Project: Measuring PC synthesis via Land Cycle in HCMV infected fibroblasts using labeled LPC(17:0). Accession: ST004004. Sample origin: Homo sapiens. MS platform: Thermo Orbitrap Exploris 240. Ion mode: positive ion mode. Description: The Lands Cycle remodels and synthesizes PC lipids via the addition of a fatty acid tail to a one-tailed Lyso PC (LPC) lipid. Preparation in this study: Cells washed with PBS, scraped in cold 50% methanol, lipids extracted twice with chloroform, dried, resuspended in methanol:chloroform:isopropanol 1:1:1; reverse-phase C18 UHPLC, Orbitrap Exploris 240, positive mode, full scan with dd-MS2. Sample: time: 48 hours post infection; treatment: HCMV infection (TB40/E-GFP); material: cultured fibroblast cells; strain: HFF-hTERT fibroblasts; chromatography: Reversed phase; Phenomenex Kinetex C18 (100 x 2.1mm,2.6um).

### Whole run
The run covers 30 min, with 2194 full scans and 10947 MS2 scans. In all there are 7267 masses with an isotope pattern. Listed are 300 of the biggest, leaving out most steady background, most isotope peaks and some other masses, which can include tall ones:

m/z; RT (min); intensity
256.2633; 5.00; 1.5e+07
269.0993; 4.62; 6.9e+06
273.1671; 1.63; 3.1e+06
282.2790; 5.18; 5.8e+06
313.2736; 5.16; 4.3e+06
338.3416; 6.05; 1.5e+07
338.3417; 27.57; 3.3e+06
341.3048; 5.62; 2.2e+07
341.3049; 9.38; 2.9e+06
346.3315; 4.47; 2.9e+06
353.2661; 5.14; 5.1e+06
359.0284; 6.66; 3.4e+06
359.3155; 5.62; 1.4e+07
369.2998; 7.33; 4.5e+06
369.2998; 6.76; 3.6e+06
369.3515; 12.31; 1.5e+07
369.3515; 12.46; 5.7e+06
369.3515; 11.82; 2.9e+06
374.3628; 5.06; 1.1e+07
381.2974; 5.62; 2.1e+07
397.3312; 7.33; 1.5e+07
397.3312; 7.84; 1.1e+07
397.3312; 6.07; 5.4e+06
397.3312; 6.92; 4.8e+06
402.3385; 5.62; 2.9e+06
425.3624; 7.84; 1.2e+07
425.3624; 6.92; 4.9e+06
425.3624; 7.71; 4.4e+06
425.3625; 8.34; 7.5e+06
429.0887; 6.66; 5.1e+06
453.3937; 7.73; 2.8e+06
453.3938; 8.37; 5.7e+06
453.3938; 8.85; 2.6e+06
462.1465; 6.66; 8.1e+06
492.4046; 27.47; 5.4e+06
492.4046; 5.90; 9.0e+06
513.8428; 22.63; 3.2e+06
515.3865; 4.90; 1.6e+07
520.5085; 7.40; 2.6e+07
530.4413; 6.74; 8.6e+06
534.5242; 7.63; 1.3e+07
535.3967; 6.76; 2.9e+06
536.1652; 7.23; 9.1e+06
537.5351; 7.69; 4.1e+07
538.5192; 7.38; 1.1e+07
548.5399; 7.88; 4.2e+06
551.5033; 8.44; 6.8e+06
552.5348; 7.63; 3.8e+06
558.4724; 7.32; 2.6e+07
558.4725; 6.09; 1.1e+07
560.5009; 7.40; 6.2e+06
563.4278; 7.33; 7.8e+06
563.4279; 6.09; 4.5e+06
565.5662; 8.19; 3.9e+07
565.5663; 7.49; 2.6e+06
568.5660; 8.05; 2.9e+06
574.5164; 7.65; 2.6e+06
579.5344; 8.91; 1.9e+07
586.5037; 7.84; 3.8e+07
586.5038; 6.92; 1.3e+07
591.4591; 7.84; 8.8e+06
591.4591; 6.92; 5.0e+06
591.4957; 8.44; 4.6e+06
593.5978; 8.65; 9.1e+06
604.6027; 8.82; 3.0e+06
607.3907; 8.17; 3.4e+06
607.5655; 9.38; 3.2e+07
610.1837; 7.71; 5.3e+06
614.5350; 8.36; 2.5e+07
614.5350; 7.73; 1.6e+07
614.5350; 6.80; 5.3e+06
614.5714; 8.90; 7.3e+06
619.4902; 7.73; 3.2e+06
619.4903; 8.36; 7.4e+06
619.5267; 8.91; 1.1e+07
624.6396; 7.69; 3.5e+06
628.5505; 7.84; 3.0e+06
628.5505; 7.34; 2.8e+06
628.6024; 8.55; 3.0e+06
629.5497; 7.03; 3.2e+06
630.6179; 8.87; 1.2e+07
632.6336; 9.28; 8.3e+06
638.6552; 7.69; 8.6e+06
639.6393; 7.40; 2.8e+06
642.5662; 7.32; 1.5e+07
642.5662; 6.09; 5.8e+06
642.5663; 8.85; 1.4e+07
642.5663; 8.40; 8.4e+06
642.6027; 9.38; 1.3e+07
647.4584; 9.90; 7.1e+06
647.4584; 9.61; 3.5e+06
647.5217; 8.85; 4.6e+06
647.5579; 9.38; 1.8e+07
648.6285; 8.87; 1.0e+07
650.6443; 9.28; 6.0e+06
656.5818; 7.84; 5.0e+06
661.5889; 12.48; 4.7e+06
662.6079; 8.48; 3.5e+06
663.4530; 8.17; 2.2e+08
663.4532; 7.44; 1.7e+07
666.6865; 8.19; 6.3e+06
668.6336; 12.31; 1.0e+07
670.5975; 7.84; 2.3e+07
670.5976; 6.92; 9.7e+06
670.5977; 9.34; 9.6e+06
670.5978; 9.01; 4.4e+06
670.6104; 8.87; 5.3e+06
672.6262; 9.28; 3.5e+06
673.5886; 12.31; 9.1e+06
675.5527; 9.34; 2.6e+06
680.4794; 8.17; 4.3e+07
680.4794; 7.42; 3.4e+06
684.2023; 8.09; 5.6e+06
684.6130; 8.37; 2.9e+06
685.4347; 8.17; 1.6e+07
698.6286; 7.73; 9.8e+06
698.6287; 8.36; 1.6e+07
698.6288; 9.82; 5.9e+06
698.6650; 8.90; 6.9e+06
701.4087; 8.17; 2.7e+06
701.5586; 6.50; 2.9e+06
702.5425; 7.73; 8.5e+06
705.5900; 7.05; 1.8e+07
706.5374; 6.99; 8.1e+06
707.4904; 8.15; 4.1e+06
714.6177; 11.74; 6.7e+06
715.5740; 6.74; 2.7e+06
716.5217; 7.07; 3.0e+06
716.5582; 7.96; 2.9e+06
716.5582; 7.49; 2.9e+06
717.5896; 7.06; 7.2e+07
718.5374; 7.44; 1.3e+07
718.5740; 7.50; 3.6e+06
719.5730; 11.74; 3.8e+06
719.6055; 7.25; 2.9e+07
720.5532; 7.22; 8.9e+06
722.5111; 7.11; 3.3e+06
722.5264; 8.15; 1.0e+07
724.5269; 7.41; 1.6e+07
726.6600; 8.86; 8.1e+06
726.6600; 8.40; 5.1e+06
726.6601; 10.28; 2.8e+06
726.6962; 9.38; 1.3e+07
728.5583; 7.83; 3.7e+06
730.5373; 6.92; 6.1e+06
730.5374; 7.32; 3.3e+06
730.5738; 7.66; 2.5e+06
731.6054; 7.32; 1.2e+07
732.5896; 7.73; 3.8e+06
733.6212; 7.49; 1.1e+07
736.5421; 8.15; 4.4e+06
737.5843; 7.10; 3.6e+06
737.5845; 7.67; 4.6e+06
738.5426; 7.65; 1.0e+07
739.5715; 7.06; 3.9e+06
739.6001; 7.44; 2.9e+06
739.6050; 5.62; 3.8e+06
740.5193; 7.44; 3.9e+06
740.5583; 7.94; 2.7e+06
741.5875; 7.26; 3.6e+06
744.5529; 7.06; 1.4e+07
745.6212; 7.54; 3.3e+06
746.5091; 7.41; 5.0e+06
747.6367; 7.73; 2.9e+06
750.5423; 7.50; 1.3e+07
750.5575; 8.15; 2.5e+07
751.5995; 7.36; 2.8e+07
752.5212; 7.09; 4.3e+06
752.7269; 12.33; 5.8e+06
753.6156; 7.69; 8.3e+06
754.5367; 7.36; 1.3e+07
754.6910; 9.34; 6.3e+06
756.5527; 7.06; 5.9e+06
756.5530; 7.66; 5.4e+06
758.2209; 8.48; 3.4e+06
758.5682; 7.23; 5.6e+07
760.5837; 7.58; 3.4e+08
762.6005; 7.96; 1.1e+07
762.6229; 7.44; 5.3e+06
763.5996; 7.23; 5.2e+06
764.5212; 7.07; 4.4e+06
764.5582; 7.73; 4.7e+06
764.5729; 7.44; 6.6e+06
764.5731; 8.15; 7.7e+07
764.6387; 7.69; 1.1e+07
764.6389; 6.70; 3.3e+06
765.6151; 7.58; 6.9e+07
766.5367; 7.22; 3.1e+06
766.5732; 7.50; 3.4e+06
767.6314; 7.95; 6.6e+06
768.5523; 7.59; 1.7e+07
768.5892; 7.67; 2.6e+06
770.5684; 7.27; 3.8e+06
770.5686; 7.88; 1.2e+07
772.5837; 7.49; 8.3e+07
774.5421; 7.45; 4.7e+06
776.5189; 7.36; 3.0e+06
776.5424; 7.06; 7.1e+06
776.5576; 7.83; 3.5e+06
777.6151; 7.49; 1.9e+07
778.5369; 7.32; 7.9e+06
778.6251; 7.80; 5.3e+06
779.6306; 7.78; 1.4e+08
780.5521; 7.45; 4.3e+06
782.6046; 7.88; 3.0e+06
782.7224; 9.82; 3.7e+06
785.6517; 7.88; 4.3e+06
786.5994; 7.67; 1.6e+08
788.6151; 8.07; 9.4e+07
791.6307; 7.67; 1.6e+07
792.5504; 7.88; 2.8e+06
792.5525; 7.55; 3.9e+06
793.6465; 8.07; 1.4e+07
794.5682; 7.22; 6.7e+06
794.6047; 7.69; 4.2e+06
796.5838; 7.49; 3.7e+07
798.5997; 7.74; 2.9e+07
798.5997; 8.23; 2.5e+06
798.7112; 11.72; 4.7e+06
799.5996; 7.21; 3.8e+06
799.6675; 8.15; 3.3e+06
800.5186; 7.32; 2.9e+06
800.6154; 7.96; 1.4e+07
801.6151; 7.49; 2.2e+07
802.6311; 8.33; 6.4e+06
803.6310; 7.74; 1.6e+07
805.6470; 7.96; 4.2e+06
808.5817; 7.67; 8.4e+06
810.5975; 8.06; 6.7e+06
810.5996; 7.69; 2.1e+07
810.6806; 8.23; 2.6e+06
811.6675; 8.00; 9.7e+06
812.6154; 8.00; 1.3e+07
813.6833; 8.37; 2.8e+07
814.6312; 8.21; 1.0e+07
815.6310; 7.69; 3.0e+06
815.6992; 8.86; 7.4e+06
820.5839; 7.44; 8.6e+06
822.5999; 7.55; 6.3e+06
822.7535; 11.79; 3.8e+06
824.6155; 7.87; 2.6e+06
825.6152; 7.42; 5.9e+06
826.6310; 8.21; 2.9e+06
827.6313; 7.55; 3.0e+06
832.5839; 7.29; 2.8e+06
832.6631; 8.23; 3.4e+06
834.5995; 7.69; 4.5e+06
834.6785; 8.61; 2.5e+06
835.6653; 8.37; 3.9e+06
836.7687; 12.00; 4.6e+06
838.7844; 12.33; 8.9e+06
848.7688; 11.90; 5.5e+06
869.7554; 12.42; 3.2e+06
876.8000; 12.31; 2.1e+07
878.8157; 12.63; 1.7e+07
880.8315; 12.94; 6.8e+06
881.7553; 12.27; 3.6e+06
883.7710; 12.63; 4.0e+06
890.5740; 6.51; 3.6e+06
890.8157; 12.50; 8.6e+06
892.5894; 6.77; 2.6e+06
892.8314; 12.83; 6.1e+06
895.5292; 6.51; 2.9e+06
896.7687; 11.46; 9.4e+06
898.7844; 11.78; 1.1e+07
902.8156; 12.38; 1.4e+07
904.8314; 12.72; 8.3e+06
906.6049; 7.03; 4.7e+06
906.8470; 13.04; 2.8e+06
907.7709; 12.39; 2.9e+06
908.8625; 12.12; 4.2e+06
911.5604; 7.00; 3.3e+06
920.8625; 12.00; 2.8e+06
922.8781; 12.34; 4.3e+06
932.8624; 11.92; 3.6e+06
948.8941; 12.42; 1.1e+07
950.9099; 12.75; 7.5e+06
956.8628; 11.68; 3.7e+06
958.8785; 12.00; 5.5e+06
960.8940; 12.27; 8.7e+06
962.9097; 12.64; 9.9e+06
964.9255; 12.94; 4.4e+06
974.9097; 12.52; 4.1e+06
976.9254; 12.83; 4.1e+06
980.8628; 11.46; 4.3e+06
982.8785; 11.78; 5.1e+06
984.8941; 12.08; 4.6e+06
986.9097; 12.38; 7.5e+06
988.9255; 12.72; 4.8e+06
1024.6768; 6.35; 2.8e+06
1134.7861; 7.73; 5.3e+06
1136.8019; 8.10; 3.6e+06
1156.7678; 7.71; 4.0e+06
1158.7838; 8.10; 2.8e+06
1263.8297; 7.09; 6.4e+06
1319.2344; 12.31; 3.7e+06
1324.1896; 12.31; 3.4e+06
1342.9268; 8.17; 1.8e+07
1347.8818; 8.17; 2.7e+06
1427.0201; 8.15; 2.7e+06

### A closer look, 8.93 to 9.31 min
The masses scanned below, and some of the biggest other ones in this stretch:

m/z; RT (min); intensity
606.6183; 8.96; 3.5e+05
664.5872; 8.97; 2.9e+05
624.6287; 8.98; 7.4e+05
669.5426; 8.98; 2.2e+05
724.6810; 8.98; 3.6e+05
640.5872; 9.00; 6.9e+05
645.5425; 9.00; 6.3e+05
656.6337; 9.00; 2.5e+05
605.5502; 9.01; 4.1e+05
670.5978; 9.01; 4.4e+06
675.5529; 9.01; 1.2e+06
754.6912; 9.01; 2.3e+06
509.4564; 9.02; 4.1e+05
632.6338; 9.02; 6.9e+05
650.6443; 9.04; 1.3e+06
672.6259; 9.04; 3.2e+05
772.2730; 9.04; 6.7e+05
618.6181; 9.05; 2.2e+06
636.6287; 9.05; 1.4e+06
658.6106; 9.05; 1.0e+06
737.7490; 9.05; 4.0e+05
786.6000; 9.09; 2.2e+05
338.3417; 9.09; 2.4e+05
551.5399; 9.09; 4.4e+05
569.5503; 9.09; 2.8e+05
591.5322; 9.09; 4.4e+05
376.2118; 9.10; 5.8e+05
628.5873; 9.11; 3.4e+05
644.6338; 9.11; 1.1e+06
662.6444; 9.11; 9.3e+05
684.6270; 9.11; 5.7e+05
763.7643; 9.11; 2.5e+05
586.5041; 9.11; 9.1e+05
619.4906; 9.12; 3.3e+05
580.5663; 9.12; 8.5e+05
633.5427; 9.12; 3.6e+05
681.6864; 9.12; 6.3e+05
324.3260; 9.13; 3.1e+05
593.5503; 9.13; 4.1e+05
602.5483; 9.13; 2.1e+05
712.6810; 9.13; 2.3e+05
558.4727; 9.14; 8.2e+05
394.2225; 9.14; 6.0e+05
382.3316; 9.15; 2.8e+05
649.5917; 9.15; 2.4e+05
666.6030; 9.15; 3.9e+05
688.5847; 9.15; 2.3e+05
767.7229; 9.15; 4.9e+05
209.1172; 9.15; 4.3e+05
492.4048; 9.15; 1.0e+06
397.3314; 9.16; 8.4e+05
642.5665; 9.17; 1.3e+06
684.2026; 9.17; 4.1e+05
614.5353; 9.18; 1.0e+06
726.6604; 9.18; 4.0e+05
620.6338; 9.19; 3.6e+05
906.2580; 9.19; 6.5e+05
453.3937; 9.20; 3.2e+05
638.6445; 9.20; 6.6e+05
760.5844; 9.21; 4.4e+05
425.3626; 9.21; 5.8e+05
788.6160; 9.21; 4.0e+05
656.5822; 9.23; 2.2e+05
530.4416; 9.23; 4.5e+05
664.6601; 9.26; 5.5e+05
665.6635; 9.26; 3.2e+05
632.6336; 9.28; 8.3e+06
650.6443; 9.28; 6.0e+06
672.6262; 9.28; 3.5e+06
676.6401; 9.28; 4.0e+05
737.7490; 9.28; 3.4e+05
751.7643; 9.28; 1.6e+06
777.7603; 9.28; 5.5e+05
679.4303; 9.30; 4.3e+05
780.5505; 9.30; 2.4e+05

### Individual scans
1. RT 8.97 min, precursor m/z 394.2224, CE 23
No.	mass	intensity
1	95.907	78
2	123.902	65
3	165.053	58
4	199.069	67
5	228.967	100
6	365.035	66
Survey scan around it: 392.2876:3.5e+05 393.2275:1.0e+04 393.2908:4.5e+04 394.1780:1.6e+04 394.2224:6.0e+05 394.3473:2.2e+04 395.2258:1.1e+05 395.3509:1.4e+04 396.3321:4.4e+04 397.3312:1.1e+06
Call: Tentative composition C21H32NO6+. Another ion of the same compound would help confirm this.

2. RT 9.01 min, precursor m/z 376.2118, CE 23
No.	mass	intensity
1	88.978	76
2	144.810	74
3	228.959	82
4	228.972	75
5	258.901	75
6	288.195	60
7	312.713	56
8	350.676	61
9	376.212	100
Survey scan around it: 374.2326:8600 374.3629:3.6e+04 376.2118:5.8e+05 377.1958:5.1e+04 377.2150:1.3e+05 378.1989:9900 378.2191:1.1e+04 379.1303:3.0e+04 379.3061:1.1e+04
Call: Tentative composition C21H30NO5+. A better scan would help confirm this. Much of the strong signal is not assigned to this ion.

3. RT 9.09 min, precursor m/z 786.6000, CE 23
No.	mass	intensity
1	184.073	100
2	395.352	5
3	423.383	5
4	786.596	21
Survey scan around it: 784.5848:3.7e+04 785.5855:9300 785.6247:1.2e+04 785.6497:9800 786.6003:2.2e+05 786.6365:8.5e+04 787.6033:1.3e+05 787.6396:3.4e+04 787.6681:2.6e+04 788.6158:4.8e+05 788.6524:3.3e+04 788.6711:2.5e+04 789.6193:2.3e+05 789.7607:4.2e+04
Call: Lipid: PC 36:2 (C44H84NO8P, [M+H]+).
Peaks:
  m/z 786.596 precursor
  m/z 423.383 C27H51O3+
  m/z 395.352 C25H47O3+
  m/z 184.073 C5H15NO4P+

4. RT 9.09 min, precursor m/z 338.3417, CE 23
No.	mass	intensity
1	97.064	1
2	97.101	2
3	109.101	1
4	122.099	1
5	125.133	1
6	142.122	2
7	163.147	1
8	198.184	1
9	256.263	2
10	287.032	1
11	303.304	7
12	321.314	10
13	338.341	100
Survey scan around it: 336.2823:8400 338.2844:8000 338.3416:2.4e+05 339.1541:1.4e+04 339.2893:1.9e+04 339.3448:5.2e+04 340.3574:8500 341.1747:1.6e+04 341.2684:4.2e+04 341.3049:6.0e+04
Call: Tentatively the lipid FA 22:1 amide (C22H43NO, [M+H]+).
Peaks:
  m/z 338.341 precursor
  m/z 321.314 C22H41O+
  m/z 303.304 C22H39+
  m/z 256.263 C16H34NO+
  m/z 198.184 C12H24NO+
  m/z 142.122 C8H16NO+
  m/z 125.133 C9H17+
  m/z 109.101 C8H13+
  m/z 97.101 C7H13+
  m/z 97.064 C6H9O+

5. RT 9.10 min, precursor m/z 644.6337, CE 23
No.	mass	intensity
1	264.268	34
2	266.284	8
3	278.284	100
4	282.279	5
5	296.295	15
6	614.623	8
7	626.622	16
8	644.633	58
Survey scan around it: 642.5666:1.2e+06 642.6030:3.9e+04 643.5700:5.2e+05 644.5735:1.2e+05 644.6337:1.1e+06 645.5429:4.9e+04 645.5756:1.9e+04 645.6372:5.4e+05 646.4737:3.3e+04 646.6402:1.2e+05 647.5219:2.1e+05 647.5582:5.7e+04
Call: Lipid: Cer 43:2;O2 (C43H83NO3, [M+H-H2O]+).
Peaks:
  m/z 644.633 precursor
  m/z 626.622 C43H80NO+
  m/z 614.623 C42H80NO+
  m/z 296.295 C19H38NO+
  m/z 282.279 C18H36NO+
  m/z 278.284 C19H36N+
  m/z 266.284 C18H36N+
  m/z 264.268 C18H34N+

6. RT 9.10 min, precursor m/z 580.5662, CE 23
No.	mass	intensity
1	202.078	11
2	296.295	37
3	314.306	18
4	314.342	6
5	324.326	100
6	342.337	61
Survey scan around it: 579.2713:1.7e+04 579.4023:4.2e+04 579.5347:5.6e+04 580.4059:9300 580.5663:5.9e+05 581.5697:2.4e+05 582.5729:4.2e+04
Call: C37H74NO3+; most likely C37H73NO3 as [M+H]+. No structure assigned.
Peaks:
  m/z 342.337 C21H44NO2+
  m/z 324.326 C21H42NO+
  m/z 314.342 C20H44NO+
  m/z 314.306 C19H40NO2+
  m/z 296.295 C19H38NO+

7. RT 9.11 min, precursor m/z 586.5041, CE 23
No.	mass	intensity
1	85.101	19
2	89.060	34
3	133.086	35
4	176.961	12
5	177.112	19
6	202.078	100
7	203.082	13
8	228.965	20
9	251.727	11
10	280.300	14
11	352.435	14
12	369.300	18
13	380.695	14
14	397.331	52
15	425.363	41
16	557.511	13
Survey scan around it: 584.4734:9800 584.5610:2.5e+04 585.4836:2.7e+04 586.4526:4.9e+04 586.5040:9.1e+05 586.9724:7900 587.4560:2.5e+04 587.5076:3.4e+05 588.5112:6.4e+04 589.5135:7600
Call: The ion is C34H68NO6+. Class: Glycerolipids.
Peaks:
  m/z 425.363 C26H49O4+
  m/z 397.331 C24H45O4+
  m/z 369.300 C22H41O4+
  m/z 280.300 C19H38N+
  m/z 85.101 C6H13+

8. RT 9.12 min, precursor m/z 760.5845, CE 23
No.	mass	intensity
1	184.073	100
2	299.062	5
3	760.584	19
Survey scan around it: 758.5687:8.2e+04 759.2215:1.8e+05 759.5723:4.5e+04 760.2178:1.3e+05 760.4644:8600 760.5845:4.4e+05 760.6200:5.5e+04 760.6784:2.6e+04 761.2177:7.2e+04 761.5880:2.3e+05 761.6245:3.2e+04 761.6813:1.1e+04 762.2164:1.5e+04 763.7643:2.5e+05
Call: Fragments are those of a phosphatidylcholine. Mass fits PC 34:1, C42H82NO8P, as [M+H]+.
Peaks:
  m/z 760.584 precursor
  m/z 184.073 C5H15NO4P+

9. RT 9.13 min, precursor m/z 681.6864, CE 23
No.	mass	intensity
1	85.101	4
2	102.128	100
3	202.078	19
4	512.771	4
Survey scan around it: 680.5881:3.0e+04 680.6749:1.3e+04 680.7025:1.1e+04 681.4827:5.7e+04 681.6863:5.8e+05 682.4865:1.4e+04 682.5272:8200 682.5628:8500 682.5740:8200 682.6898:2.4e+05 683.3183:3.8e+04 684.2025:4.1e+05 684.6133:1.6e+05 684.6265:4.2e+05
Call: Tentative composition C43H89N2O3+. Another ion of the same compound would help confirm this.
Peaks:
  m/z 102.128 C6H16N+
  m/z 85.101 C6H13+

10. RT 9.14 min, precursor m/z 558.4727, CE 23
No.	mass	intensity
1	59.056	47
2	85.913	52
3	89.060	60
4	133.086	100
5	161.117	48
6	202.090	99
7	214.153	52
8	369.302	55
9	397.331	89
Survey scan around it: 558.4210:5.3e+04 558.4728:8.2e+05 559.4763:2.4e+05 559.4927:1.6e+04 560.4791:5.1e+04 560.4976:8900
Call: Tentative composition C32H64NO6+.

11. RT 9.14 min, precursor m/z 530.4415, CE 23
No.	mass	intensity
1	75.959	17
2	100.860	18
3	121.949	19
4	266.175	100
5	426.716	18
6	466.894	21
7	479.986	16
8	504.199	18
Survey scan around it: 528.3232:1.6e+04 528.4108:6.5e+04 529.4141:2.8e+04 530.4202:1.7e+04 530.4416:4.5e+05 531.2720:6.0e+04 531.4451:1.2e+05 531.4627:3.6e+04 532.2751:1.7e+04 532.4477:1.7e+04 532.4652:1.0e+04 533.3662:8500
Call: Tentative composition C30H60NO6+. A better scan would help confirm this. Much of the strong signal is not assigned to this ion.

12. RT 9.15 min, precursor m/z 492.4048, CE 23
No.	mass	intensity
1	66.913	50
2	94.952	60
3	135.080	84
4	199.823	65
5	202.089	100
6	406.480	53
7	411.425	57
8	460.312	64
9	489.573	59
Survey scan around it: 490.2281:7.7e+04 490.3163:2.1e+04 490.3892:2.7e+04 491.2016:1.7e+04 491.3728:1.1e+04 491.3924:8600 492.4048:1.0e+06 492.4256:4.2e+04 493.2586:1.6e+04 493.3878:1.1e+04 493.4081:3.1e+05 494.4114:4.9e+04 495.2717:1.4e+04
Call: Tentative composition C30H54NO4+. A better scan would help confirm this. Much of the strong signal is not assigned to this ion.

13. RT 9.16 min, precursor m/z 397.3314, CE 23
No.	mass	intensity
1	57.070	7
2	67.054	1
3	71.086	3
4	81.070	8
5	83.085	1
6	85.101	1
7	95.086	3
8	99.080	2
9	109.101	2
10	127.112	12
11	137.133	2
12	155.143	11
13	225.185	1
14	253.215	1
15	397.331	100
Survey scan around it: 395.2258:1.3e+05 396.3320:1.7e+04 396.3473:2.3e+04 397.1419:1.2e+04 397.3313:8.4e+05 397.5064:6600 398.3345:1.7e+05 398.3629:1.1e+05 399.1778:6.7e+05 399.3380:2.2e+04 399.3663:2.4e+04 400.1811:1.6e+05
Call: The ion is C24H45O4+. May be an in-source fragment.
Peaks:
  m/z 397.331 precursor
  m/z 225.185 C14H25O2+
  m/z 155.143 C10H19O+
  m/z 137.133 C10H17+
  m/z 127.112 C8H15O+
  m/z 109.101 C8H13+
  m/z 99.080 C6H11O+
  m/z 95.086 C7H11+
  m/z 85.101 C6H13+
  m/z 83.085 C6H11+
  m/z 81.070 C6H9+
  m/z 71.086 C5H11+
  m/z 67.054 C5H7+
  m/z 57.070 C4H9+

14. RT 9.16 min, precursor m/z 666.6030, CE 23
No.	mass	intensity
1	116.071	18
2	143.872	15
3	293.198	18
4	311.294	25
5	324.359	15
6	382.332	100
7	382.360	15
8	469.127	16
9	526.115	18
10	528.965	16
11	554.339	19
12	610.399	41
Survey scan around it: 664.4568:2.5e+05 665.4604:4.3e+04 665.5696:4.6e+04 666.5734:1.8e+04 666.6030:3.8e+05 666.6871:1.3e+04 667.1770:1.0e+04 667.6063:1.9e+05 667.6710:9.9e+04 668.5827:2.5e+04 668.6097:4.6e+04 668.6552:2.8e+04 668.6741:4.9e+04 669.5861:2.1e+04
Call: Tentative composition C41H80NO5+.
Peaks:
  m/z 382.332 C23H44NO3+
  m/z 311.294 C20H39O2+
  m/z 293.198 C17H27NO3+•

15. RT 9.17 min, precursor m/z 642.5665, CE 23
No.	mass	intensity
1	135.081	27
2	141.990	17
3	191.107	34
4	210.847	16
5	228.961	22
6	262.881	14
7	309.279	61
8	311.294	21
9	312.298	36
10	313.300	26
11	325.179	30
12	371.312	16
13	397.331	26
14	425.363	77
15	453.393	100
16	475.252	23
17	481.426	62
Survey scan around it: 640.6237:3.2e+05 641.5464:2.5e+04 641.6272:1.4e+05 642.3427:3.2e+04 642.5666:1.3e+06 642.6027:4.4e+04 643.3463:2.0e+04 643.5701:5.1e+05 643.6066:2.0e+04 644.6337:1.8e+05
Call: Tentative composition C38H76NO6+.
Peaks:
  m/z 481.426 C30H57O4+
  m/z 453.393 C28H53O4+
  m/z 425.363 C26H49O4+
  m/z 397.331 C24H45O4+
  m/z 311.294 C20H39O2+
  m/z 309.279 C20H37O2+
  m/z 191.107 C12H15O2+
  m/z 135.081 C9H11O+

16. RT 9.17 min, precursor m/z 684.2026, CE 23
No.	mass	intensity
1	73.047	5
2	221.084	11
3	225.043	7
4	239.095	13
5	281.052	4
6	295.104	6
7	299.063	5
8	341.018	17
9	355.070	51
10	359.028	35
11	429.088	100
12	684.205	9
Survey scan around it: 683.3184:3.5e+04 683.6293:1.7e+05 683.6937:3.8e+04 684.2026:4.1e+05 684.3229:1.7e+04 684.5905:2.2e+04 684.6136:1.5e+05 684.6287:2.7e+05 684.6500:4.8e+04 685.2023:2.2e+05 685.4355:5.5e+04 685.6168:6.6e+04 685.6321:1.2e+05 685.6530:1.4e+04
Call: Likely siloxane background ion. The spectrum may be mixed.

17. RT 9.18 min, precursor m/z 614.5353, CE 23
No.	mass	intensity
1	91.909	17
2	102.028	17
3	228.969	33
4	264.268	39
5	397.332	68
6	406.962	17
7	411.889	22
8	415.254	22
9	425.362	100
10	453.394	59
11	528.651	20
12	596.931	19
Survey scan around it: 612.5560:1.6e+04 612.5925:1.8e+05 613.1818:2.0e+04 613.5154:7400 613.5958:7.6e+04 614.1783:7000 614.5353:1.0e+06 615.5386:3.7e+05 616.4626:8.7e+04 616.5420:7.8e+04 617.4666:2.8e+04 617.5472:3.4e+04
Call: The ion is C36H72NO6+.
Peaks:
  m/z 453.394 C28H53O4+
  m/z 425.362 C26H49O4+
  m/z 397.332 C24H45O4+
  m/z 264.268 C18H34N+

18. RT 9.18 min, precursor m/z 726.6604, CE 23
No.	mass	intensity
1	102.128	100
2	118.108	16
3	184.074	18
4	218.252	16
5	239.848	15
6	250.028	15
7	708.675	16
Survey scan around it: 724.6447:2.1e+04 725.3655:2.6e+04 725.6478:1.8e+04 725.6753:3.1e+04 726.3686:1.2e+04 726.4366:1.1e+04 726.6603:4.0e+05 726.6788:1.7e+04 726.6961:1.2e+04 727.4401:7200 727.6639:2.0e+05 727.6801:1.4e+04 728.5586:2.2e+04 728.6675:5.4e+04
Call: Tentative composition C44H88NO6+.

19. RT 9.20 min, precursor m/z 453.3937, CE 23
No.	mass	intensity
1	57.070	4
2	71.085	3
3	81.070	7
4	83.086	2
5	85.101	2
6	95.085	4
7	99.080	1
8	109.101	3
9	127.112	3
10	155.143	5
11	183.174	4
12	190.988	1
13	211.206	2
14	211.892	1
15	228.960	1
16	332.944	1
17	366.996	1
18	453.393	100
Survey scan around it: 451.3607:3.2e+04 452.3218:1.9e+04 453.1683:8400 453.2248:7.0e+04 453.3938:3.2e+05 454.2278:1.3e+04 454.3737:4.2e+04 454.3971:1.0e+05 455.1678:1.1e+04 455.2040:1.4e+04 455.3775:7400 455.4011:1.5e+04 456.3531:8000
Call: The ion is C28H53O4+. May be an in-source fragment.
Peaks:
  m/z 453.393 precursor
  m/z 211.206 C14H27O+
  m/z 183.174 C12H23O+
  m/z 155.143 C10H19O+
  m/z 127.112 C8H15O+
  m/z 109.101 C8H13+
  m/z 99.080 C6H11O+
  m/z 95.085 C7H11+
  m/z 85.101 C6H13+
  m/z 83.086 C6H11+
  m/z 81.070 C6H9+
  m/z 71.085 C5H11+
  m/z 57.070 C4H9+

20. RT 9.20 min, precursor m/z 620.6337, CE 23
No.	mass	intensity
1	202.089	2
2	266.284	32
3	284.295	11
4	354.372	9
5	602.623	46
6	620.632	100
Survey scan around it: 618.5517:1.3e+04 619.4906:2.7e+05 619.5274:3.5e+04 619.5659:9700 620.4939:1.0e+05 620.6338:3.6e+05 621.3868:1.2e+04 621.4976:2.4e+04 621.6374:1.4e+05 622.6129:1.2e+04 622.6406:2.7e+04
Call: The ion is C41H82NO2+.
Peaks:
  m/z 620.632 precursor
  m/z 602.623 C41H80NO+
  m/z 354.372 C23H48NO+
  m/z 284.295 C18H38NO+
  m/z 266.284 C18H36N+

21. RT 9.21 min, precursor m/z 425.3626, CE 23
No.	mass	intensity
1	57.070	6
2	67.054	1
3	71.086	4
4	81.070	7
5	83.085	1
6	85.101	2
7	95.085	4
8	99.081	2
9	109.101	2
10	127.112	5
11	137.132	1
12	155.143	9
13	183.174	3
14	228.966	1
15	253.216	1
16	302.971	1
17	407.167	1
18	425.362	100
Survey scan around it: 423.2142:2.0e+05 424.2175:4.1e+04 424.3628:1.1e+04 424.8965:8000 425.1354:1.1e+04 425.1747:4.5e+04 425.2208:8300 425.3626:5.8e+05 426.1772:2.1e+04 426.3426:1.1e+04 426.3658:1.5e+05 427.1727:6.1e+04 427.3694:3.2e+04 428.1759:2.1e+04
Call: The ion is C26H49O4+. May be an in-source fragment.
Peaks:
  m/z 425.362 precursor
  m/z 253.216 C16H29O2+
  m/z 183.174 C12H23O+
  m/z 155.143 C10H19O+
  m/z 137.132 C10H17+
  m/z 127.112 C8H15O+
  m/z 109.101 C8H13+
  m/z 99.081 C6H11O+
  m/z 95.085 C7H11+
  m/z 85.101 C6H13+
  m/z 83.085 C6H11+
  m/z 81.070 C6H9+
  m/z 71.086 C5H11+
  m/z 67.054 C5H7+
  m/z 57.070 C4H9+

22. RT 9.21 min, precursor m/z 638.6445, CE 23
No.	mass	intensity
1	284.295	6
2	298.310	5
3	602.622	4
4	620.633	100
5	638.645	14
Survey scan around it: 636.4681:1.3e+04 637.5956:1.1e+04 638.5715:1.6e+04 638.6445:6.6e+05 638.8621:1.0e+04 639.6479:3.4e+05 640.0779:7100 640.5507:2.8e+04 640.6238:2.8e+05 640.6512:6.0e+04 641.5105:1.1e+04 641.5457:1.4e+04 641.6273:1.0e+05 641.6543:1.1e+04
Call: Likely the lipid Cer 41:0;O2 (C41H83NO3, [M+H]+).
Peaks:
  m/z 638.645 precursor
  m/z 620.633 C41H82NO2+
  m/z 602.622 C41H80NO+
  m/z 298.310 C19H40NO+
  m/z 284.295 C18H38NO+

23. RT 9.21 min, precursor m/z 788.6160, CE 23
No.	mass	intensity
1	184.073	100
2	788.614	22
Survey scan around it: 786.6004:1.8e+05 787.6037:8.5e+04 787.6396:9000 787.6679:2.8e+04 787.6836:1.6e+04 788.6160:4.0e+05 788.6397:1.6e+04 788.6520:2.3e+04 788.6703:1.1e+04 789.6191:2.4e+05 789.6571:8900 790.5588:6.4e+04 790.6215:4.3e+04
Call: Lipid PC 36:1 (C44H86NO8P, [M+H]+); chains and positions are not fixed.
Peaks:
  m/z 788.614 precursor
  m/z 184.073 C5H15NO4P+

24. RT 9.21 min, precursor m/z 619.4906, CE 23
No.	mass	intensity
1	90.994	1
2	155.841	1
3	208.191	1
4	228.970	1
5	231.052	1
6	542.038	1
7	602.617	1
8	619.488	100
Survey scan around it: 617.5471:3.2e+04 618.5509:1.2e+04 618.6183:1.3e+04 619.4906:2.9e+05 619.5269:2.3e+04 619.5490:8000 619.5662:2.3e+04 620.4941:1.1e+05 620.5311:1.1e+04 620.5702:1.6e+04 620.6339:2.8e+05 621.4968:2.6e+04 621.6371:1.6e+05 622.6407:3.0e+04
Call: The ion is C36H68NaO6+. Another ion of the same compound would help confirm this.

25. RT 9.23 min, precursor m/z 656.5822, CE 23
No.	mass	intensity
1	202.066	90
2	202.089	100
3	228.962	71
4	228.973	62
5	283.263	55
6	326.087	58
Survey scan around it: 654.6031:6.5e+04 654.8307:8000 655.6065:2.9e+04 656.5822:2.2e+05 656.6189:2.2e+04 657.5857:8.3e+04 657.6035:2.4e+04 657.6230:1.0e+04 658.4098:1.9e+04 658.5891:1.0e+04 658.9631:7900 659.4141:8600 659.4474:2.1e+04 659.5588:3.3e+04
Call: Tentative composition C39H78NO6+.

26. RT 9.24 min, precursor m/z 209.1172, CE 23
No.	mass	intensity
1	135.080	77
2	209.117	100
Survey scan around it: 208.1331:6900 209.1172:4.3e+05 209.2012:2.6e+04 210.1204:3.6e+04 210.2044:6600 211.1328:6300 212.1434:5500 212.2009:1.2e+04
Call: C12H17O3+; most likely C12H16O3 as [M+H]+. No structure assigned.
Peaks:
  m/z 209.117 precursor
  m/z 135.080 C9H11O+

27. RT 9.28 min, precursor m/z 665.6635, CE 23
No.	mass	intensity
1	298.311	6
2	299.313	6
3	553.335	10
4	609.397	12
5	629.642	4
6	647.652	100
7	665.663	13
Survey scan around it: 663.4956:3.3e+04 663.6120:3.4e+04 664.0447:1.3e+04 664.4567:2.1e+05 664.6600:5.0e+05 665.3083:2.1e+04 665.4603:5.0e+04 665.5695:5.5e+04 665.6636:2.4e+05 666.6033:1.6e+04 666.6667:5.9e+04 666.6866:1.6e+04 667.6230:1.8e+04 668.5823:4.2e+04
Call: The ion is C43H86NO3+. What was isolated is the M+1 isotope of that ion.

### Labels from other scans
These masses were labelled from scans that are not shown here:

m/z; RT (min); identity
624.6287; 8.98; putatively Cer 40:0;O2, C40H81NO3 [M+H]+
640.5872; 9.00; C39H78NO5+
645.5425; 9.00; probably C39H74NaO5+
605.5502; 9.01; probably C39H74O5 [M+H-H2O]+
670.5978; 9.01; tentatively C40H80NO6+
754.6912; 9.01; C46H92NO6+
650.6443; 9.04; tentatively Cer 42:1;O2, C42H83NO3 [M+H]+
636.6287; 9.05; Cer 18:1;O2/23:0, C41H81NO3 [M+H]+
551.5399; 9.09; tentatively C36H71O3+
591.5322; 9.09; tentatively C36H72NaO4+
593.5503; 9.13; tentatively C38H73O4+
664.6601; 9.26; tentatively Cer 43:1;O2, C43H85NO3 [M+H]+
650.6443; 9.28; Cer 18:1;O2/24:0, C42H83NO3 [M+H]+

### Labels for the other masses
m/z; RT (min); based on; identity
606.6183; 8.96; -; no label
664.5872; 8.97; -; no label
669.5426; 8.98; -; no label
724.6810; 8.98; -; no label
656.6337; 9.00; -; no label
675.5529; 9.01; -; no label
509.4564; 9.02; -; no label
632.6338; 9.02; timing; probably [M+H-H2O]+ of the molecule that gives 650.6443 (tentatively Cer 42:1;O2)
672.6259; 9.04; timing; probably [M+Na]+ of the molecule that gives 650.6443 (tentatively Cer 42:1;O2)
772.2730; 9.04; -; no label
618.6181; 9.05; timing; probably [M+H-H2O]+ of the molecule that gives 636.6287 (Cer 18:1;O2/23:0)
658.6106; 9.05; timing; probably [M+Na]+ of the molecule that gives 636.6287 (Cer 18:1;O2/23:0)
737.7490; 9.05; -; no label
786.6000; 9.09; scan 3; PC 36:2, C44H84NO8P [M+H]+
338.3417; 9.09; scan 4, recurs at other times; tentatively FA 22:1 amide, C22H43NO [M+H]+, usually a lab contaminant (perhaps background, or a peak's tail)
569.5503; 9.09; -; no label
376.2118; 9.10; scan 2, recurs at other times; tentatively C21H30NO5+ (the spectrum may be mixed) (perhaps background, or a peak's tail)
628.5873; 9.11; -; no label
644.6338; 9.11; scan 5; Cer 43:2;O2, C43H83NO3 [M+H-H2O]+
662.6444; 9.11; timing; probably [M+H]+ of the molecule that gives 644.6338 (Cer 43:2;O2)
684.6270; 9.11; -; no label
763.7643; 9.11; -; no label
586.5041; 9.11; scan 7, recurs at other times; C34H68NO6+ (perhaps background, or a peak's tail)
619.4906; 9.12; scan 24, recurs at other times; probably C36H68NaO6+ (perhaps background, or a peak's tail)
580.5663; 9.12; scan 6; probably C37H73NO3 [M+H]+
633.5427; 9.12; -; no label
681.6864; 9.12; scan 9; tentatively C43H89N2O3+
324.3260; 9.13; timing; probably an in-source fragment of the molecule that gives 580.5663 (C37H73NO3)
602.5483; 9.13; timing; probably [M+Na]+ of the molecule that gives 580.5663 (C37H73NO3)
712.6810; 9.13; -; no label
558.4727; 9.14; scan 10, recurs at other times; tentatively C32H64NO6+ (perhaps background, or a peak's tail)
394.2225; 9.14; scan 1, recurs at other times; tentatively C21H32NO6+ (perhaps background, or a peak's tail)
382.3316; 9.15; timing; probably an in-source fragment of the molecule that gives 666.6030 (tentatively C41H80NO5+)
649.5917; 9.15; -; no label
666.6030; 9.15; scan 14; tentatively C41H80NO5+
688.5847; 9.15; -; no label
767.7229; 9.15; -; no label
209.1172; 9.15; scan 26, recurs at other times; probably C12H16O3 [M+H]+ (perhaps background, or a peak's tail)
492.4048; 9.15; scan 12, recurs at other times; tentatively C30H54NO4+ (the spectrum may be mixed) (perhaps background, or a peak's tail)
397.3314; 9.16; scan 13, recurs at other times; C24H45O4+ (perhaps background, or a peak's tail)
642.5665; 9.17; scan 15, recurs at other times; tentatively C38H76NO6+ (perhaps background, or a peak's tail)
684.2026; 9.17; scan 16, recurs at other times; probably a siloxane background ion (perhaps background, or a peak's tail)
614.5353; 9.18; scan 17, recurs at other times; C36H72NO6+ (perhaps background, or a peak's tail)
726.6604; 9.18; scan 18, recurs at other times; tentatively C44H88NO6+ (perhaps background, or a peak's tail)
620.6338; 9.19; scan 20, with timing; probably [M+H-H2O]+ of the molecule that gives 638.6445 (likely Cer 41:0;O2)
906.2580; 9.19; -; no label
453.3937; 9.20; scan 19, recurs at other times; C28H53O4+ (perhaps background, or a peak's tail)
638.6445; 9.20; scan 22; likely Cer 41:0;O2, C41H83NO3 [M+H]+
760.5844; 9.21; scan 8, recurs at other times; PC 34:1, C42H82NO8P [M+H]+ (perhaps background, or a peak's tail)
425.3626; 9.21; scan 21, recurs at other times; C26H49O4+ (perhaps background, or a peak's tail)
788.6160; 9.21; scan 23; PC 36:1, C44H86NO8P [M+H]+
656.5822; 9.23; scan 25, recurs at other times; tentatively C39H78NO6+ (perhaps background, or a peak's tail)
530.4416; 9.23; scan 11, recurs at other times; tentatively C30H60NO6+ (the spectrum may be mixed) (perhaps background, or a peak's tail)
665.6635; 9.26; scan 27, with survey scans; probably an isotope peak of 664.6601
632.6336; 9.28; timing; probably [M+H-H2O]+ of the molecule that gives 650.6443 (Cer 18:1;O2/24:0)
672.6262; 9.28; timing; probably [M+Na]+ of the molecule that gives 650.6443 (Cer 18:1;O2/24:0)
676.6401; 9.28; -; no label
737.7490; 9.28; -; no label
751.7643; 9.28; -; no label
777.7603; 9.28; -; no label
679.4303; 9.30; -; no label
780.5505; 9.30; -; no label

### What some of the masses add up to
- At 9.04 min, 3 masses probably come from one molecule, tentatively Cer 42:1;O2 (C42H83NO3): 650.6443 [M+H]+, 672.6259 [M+Na]+ and 632.6338 [M+H-H2O]+.
- At 9.05 min, 3 masses probably come from one molecule, Cer 18:1;O2/23:0 (C41H81NO3): 636.6287 [M+H]+, 658.6106 [M+Na]+ and 618.6181 [M+H-H2O]+.
- At 9.11 min, 2 masses probably come from one molecule, Cer 43:2;O2 (C43H83NO3): 644.6338 [M+H-H2O]+ and 662.6444 [M+H]+.
- At 9.12 min, 3 masses probably come from one molecule, C37H73NO3: 580.5663 [M+H]+, 602.5483 [M+Na]+ and 324.3260 fragment.
- At 9.20 min, 2 masses probably come from one molecule, likely Cer 41:0;O2 (C41H83NO3): 638.6445 [M+H]+ and 620.6338 [M+H-H2O]+.
- At 9.28 min, 3 masses probably come from one molecule, Cer 18:1;O2/24:0 (C42H83NO3): 650.6443 [M+H]+, 672.6262 [M+Na]+ and 632.6336 [M+H-H2O]+.